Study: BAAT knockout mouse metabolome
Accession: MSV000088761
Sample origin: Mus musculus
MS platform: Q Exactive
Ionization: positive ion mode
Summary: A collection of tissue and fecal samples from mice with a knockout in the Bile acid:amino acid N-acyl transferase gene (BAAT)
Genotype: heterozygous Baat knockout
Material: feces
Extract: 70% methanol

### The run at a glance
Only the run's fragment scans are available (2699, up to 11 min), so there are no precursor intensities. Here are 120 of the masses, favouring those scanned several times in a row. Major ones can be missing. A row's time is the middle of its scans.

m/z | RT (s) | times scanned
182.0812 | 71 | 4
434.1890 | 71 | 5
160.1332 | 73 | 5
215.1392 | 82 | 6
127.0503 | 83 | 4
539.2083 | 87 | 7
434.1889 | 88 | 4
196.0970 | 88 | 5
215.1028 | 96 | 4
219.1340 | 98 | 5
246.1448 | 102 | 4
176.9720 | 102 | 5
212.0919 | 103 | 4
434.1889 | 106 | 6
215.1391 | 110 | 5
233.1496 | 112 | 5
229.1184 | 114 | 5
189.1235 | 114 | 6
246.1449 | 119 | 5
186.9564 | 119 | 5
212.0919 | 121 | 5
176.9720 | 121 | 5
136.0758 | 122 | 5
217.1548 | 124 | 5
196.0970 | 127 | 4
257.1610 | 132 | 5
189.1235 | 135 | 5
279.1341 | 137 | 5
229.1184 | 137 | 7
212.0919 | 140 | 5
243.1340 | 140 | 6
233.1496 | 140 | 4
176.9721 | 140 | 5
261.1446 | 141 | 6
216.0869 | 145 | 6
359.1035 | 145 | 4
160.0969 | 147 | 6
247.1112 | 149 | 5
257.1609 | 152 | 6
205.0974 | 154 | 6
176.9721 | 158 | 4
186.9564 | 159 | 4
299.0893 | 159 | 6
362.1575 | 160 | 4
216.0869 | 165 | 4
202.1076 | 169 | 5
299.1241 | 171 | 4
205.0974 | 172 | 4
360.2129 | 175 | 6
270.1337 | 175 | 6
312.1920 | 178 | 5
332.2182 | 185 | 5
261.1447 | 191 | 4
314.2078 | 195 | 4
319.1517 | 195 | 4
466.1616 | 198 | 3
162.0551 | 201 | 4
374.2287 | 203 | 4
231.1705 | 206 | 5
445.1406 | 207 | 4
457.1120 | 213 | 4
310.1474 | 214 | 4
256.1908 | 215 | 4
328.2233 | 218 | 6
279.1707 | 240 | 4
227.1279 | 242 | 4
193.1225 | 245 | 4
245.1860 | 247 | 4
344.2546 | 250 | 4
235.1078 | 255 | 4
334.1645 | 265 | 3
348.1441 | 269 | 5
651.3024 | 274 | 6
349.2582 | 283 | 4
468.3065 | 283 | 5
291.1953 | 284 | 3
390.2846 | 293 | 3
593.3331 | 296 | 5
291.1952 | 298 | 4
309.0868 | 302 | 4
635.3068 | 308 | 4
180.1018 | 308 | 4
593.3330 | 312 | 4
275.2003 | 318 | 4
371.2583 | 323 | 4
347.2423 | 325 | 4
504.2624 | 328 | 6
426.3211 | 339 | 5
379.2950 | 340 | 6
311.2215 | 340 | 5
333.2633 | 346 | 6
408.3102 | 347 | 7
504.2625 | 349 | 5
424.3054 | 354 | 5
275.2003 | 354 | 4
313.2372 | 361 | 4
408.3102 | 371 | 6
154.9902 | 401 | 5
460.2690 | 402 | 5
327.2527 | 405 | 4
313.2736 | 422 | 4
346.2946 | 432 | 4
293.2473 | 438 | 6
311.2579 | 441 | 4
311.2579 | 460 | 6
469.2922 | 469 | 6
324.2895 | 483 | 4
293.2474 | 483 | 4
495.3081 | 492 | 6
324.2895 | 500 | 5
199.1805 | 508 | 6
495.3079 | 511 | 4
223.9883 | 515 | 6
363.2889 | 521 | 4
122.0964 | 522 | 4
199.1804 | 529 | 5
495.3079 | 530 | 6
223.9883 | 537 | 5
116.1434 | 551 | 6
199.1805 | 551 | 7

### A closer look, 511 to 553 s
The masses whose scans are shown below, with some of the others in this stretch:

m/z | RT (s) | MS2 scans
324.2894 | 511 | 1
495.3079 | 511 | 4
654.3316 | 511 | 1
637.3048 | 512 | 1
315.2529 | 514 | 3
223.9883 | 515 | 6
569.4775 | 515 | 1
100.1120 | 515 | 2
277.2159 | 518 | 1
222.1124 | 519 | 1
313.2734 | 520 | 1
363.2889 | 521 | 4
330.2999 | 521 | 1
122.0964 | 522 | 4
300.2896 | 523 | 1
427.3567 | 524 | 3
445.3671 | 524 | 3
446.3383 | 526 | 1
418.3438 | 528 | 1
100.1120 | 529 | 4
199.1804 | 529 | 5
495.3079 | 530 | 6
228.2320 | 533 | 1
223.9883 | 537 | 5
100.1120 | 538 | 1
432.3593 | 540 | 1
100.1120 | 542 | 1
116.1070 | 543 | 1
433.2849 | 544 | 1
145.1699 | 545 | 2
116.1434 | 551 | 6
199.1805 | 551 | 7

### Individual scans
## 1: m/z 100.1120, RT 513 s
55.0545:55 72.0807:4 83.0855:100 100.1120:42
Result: Peaks explained: 83.0855 C6H11+, 72.0807 C4H10N+, 55.0545 C4H7+. The ion is C6H14N+.

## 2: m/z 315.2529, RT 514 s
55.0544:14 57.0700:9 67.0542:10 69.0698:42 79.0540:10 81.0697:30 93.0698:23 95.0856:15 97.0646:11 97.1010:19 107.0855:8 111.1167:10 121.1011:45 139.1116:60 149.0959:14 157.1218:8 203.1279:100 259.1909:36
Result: Assigned ions: 259.1909 C14H27O4+, 203.1279 C10H19O4+, 139.1116 C9H15O+, 121.1011 C9H13+, 81.0697 C6H9+, 69.0698 C5H9+. Putatively Dibutyl sebacate (C18H34O4, [M+H]+): CCCCOC(=O)CCCCCCCCC(=O)OCCCC No standard was run, so an isomer is possible.

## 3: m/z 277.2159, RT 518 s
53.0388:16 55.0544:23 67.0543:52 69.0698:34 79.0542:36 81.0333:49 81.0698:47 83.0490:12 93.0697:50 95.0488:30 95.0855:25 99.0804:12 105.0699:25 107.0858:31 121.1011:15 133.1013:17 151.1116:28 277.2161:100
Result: Fragment formulas: 93.0697 C7H9+, 81.0333 C5H5O+, 67.0543 C5H7+. The ion is C18H29O2+.

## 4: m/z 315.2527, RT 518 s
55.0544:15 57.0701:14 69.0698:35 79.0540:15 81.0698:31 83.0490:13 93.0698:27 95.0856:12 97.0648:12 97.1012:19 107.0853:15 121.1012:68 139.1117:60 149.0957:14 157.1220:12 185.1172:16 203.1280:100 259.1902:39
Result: Fragment formulas: 259.1902 C14H27O4+, 203.1280 C10H19O4+, 139.1117 C9H15O+, 121.1012 C9H13+. [M+H]+, C18H34O4, CCCCOC(=O)CCCCCCCCC(=O)OCCCC, Dibutyl sebacate [level 2]

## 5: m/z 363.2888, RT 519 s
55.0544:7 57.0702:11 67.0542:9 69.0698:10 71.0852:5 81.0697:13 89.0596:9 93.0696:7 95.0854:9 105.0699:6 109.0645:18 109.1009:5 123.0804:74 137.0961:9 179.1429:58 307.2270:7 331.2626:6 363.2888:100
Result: The ion is C23H39O3+.

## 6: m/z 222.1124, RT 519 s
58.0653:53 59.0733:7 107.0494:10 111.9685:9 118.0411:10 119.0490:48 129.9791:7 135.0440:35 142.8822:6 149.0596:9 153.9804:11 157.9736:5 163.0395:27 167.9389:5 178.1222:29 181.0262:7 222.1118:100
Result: Assigned product ions: 119.0490 C8H7O+, 58.0653 C3H8N+. The ion is C12H16NO3+.

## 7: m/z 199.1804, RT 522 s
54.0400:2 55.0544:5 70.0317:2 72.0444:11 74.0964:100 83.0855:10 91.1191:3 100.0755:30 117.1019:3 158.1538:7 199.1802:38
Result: Fragment formulas: 100.0755 C5H10NO+, 74.0964 C4H12N+. Ion C11H23N2O+, likely [M+H]+ of C11H22N2O; structure open.
Possible structures for C11H22N2O [M+H]+ (probability): 3-cyclohexyl-1,1-diethylurea, CCN(CC)C(=O)NC1CCCCC1 0.20 | none of these 0.80

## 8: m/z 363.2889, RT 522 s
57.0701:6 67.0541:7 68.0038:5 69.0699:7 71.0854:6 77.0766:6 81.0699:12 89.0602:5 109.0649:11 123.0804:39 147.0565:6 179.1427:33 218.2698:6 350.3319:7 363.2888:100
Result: The ion is C23H39O3+.

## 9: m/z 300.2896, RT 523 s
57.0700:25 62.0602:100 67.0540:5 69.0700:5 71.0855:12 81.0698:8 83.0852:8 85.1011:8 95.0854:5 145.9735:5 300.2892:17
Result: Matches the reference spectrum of Palmitoylethanolamide. Formula C18H37NO2, ion [M+H]+, structure CCCCCCCCCCCCCCCC(=O)NCCO. In shorthand, NAE 16:0. Chain, branch and double-bond positions are not determined.

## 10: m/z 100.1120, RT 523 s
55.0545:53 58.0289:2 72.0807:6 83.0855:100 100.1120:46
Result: Assigned ions: 83.0855 C6H11+, 72.0807 C4H10N+, 55.0545 C4H7+. The ion is C6H14N+.

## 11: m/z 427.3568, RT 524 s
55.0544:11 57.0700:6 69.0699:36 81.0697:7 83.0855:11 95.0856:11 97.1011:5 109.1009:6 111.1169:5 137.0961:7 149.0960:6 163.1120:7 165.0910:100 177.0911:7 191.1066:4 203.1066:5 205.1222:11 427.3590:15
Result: Fragments: 165.0910 C10H13O2+, 95.0856 C7H11+, 69.0699 C5H9+, 55.0544 C4H7+. The ion is C29H47O2+.

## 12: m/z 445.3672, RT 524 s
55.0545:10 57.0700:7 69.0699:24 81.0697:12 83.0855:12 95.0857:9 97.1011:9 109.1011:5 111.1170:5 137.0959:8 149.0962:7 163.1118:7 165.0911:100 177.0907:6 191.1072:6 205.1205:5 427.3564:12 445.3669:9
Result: Fragments: 165.0911 C10H13O2+, 81.0697 C6H9+, 69.0699 C5H9+. The ion is C29H49O3+.

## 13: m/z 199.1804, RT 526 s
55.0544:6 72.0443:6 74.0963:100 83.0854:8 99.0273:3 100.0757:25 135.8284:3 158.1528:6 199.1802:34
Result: Fragments: 100.0757 C5H10NO+, 74.0963 C4H12N+. Ion C11H23N2O+, likely [M+H]+ of C11H22N2O; structure open. Likely class: Organic carbonic acids and derivatives.
Possible structures for C11H22N2O [M+H]+ (probability): 3-cyclohexyl-1,1-diethylurea, CCN(CC)C(=O)NC1CCCCC1 0.20 | none of these 0.80

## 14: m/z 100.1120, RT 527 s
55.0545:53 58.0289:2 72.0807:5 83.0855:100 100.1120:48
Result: Assigned product ions: 83.0855 C6H11+, 72.0807 C4H10N+, 55.0545 C4H7+. The ion is C6H14N+.

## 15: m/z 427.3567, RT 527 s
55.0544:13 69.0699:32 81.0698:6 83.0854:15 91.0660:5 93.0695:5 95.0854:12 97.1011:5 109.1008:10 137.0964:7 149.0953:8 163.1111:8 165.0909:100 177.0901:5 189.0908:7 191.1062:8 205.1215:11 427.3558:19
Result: Assigned ions: 205.1215 C13H17O2+, 165.0909 C10H13O2+, 95.0854 C7H11+, 83.0854 C6H11+, 69.0699 C5H9+, 55.0544 C4H7+. The ion is C29H47O2+.

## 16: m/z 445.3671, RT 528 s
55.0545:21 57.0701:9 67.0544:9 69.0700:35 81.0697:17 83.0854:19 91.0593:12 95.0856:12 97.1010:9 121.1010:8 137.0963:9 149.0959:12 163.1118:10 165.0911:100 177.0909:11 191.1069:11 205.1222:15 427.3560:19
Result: The ion is C29H49O3+.

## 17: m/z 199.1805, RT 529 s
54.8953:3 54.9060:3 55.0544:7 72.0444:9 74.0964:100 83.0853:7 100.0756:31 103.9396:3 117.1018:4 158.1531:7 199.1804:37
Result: Fragment formulas: 100.0756 C5H10NO+, 74.0964 C4H12N+, 72.0444 C3H6NO+. Ion C11H23N2O+, likely [M+H]+ of C11H22N2O; structure open.
Possible structures for C11H22N2O [M+H]+ (probability): 3-cyclohexyl-1,1-diethylurea, CCN(CC)C(=O)NC1CCCCC1 0.20 | none of these 0.80

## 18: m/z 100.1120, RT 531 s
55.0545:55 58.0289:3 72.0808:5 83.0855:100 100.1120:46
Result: Assigned ions: 83.0855 C6H11+, 72.0808 C4H10N+, 55.0545 C4H7+. The ion is C6H14N+.

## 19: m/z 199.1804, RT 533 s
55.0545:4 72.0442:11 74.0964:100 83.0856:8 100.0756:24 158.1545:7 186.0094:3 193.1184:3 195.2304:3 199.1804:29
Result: Fragment formulas: 100.0756 C5H10NO+, 74.0964 C4H12N+, 72.0442 C3H6NO+. Ion C11H23N2O+, likely [M+H]+ of C11H22N2O; structure open.
Possible structures for C11H22N2O [M+H]+ (probability): 3-cyclohexyl-1,1-diethylurea, CCN(CC)C(=O)NC1CCCCC1 0.20 | none of these 0.80

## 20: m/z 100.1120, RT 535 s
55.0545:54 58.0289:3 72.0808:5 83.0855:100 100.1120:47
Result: Assigned product ions: 83.0855 C6H11+, 55.0545 C4H7+. The ion is C6H14N+.

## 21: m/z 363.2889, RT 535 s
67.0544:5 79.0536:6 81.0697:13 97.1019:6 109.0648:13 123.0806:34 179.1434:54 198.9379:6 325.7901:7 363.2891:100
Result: Fragment formulas: 179.1434 C12H19O+, 123.0806 C8H11O+, 109.0648 C7H9O+, 97.1019 C7H13+, 81.0697 C6H9+, 79.0536 C6H7+. Tentative composition C23H39O3+.

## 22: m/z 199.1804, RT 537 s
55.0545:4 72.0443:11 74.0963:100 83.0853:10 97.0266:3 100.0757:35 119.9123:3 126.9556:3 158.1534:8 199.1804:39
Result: Assigned ions: 158.1534 C9H20NO+, 100.0757 C5H10NO+, 83.0853 C6H11+, 74.0963 C4H12N+, 72.0443 C3H6NO+. Ion C11H23N2O+, likely [M+H]+ of C11H22N2O; structure open. Likely class: Organic carbonic acids and derivatives.
Possible structures for C11H22N2O [M+H]+ (probability): 3-cyclohexyl-1,1-diethylurea, CCN(CC)C(=O)NC1CCCCC1 0.20 | none of these 0.80

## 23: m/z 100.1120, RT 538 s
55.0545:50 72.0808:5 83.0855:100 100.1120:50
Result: Assigned ions: 83.0855 C6H11+, 72.0808 C4H10N+, 55.0545 C4H7+. The ion is C6H14N+.

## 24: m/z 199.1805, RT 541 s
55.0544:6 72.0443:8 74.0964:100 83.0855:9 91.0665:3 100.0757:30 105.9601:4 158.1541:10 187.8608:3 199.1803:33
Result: Peaks explained: 100.0757 C5H10NO+, 74.0964 C4H12N+. Ion C11H23N2O+, likely [M+H]+ of C11H22N2O; structure open.
Possible structures for C11H22N2O [M+H]+ (probability): 3-cyclohexyl-1,1-diethylurea, CCN(CC)C(=O)NC1CCCCC1 0.20 | none of these 0.80

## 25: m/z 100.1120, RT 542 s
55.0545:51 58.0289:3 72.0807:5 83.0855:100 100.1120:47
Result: Peaks explained: 83.0855 C6H11+, 55.0545 C4H7+. The ion is C6H14N+.

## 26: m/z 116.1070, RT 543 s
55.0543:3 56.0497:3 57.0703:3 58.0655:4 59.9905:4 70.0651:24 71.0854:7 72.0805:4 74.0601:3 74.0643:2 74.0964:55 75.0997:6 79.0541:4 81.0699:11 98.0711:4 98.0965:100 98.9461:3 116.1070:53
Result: Assigned ions: 98.0965 C6H12N+, 74.0964 C4H12N+, 70.0651 C4H8N+. The ion is C6H14NO+.

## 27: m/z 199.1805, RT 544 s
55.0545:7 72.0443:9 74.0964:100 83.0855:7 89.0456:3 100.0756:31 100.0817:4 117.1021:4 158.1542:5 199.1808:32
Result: Assigned product ions: 158.1542 C9H20NO+, 100.0756 C5H10NO+, 83.0855 C6H11+, 74.0964 C4H12N+, 72.0443 C3H6NO+, 55.0545 C4H7+. Ion C11H23N2O+, likely [M+H]+ of C11H22N2O; structure open.
Possible structures for C11H22N2O [M+H]+ (probability): 3-cyclohexyl-1,1-diethylurea, CCN(CC)C(=O)NC1CCCCC1 0.20 | none of these 0.80

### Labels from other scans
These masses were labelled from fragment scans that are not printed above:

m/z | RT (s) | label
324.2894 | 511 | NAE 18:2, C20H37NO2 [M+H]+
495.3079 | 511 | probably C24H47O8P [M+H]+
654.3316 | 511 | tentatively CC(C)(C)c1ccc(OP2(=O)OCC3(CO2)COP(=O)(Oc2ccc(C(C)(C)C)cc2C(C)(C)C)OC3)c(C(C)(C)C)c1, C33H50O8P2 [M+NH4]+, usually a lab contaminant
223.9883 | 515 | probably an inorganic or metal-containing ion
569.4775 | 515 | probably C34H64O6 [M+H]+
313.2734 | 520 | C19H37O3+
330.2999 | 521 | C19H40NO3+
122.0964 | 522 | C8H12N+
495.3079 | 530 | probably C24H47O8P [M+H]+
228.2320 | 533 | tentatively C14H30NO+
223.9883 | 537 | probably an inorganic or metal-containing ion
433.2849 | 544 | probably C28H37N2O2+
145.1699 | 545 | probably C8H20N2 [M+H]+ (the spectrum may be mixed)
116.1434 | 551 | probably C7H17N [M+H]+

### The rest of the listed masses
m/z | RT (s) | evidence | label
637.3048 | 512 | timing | probably [M+H]+ of the molecule that gives 654.3316 (C33H50O8P2), usually a lab contaminant
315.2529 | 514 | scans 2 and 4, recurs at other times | putatively Dibutyl sebacate, C18H34O4 [M+H]+, usually a lab contaminant (perhaps background, or a peak's tail)
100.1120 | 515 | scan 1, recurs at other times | C6H14N+ (perhaps background, or a peak's tail)
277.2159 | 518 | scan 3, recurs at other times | C18H29O2+ (perhaps background, or a peak's tail)
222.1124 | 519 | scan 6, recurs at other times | C12H16NO3+ (perhaps background, or a peak's tail)
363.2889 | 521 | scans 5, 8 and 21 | C23H39O3+
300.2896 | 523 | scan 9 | putatively Palmitoylethanolamide or an isomer, C18H37NO2 [M+H]+
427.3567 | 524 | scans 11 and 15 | C29H47O2+
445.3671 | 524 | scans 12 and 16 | C29H49O3+
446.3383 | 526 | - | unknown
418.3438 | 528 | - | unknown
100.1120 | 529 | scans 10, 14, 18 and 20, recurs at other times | C6H14N+ (perhaps background, or a peak's tail)
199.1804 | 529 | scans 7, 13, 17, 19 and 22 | probably C11H22N2O [M+H]+
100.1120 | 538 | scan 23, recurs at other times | C6H14N+ (perhaps background, or a peak's tail)
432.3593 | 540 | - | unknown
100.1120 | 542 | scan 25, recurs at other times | C6H14N+ (perhaps background, or a peak's tail)
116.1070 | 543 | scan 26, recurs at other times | C6H14NO+ (perhaps background, or a peak's tail)
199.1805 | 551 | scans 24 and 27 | probably C11H22N2O [M+H]+

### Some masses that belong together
- At 511 s, 2 masses probably come from one molecule, tentatively CC(C)(C)c1ccc(OP2(=O)OCC3(CO2)COP(=O)(Oc2ccc(C(C)(C)C)cc2C(C)(C)C)OC3)c(C(C)(C)C)c1 (C33H50O8P2), usually a lab contaminant: 654.3316 [M+NH4]+ and 637.3048 [M+H]+.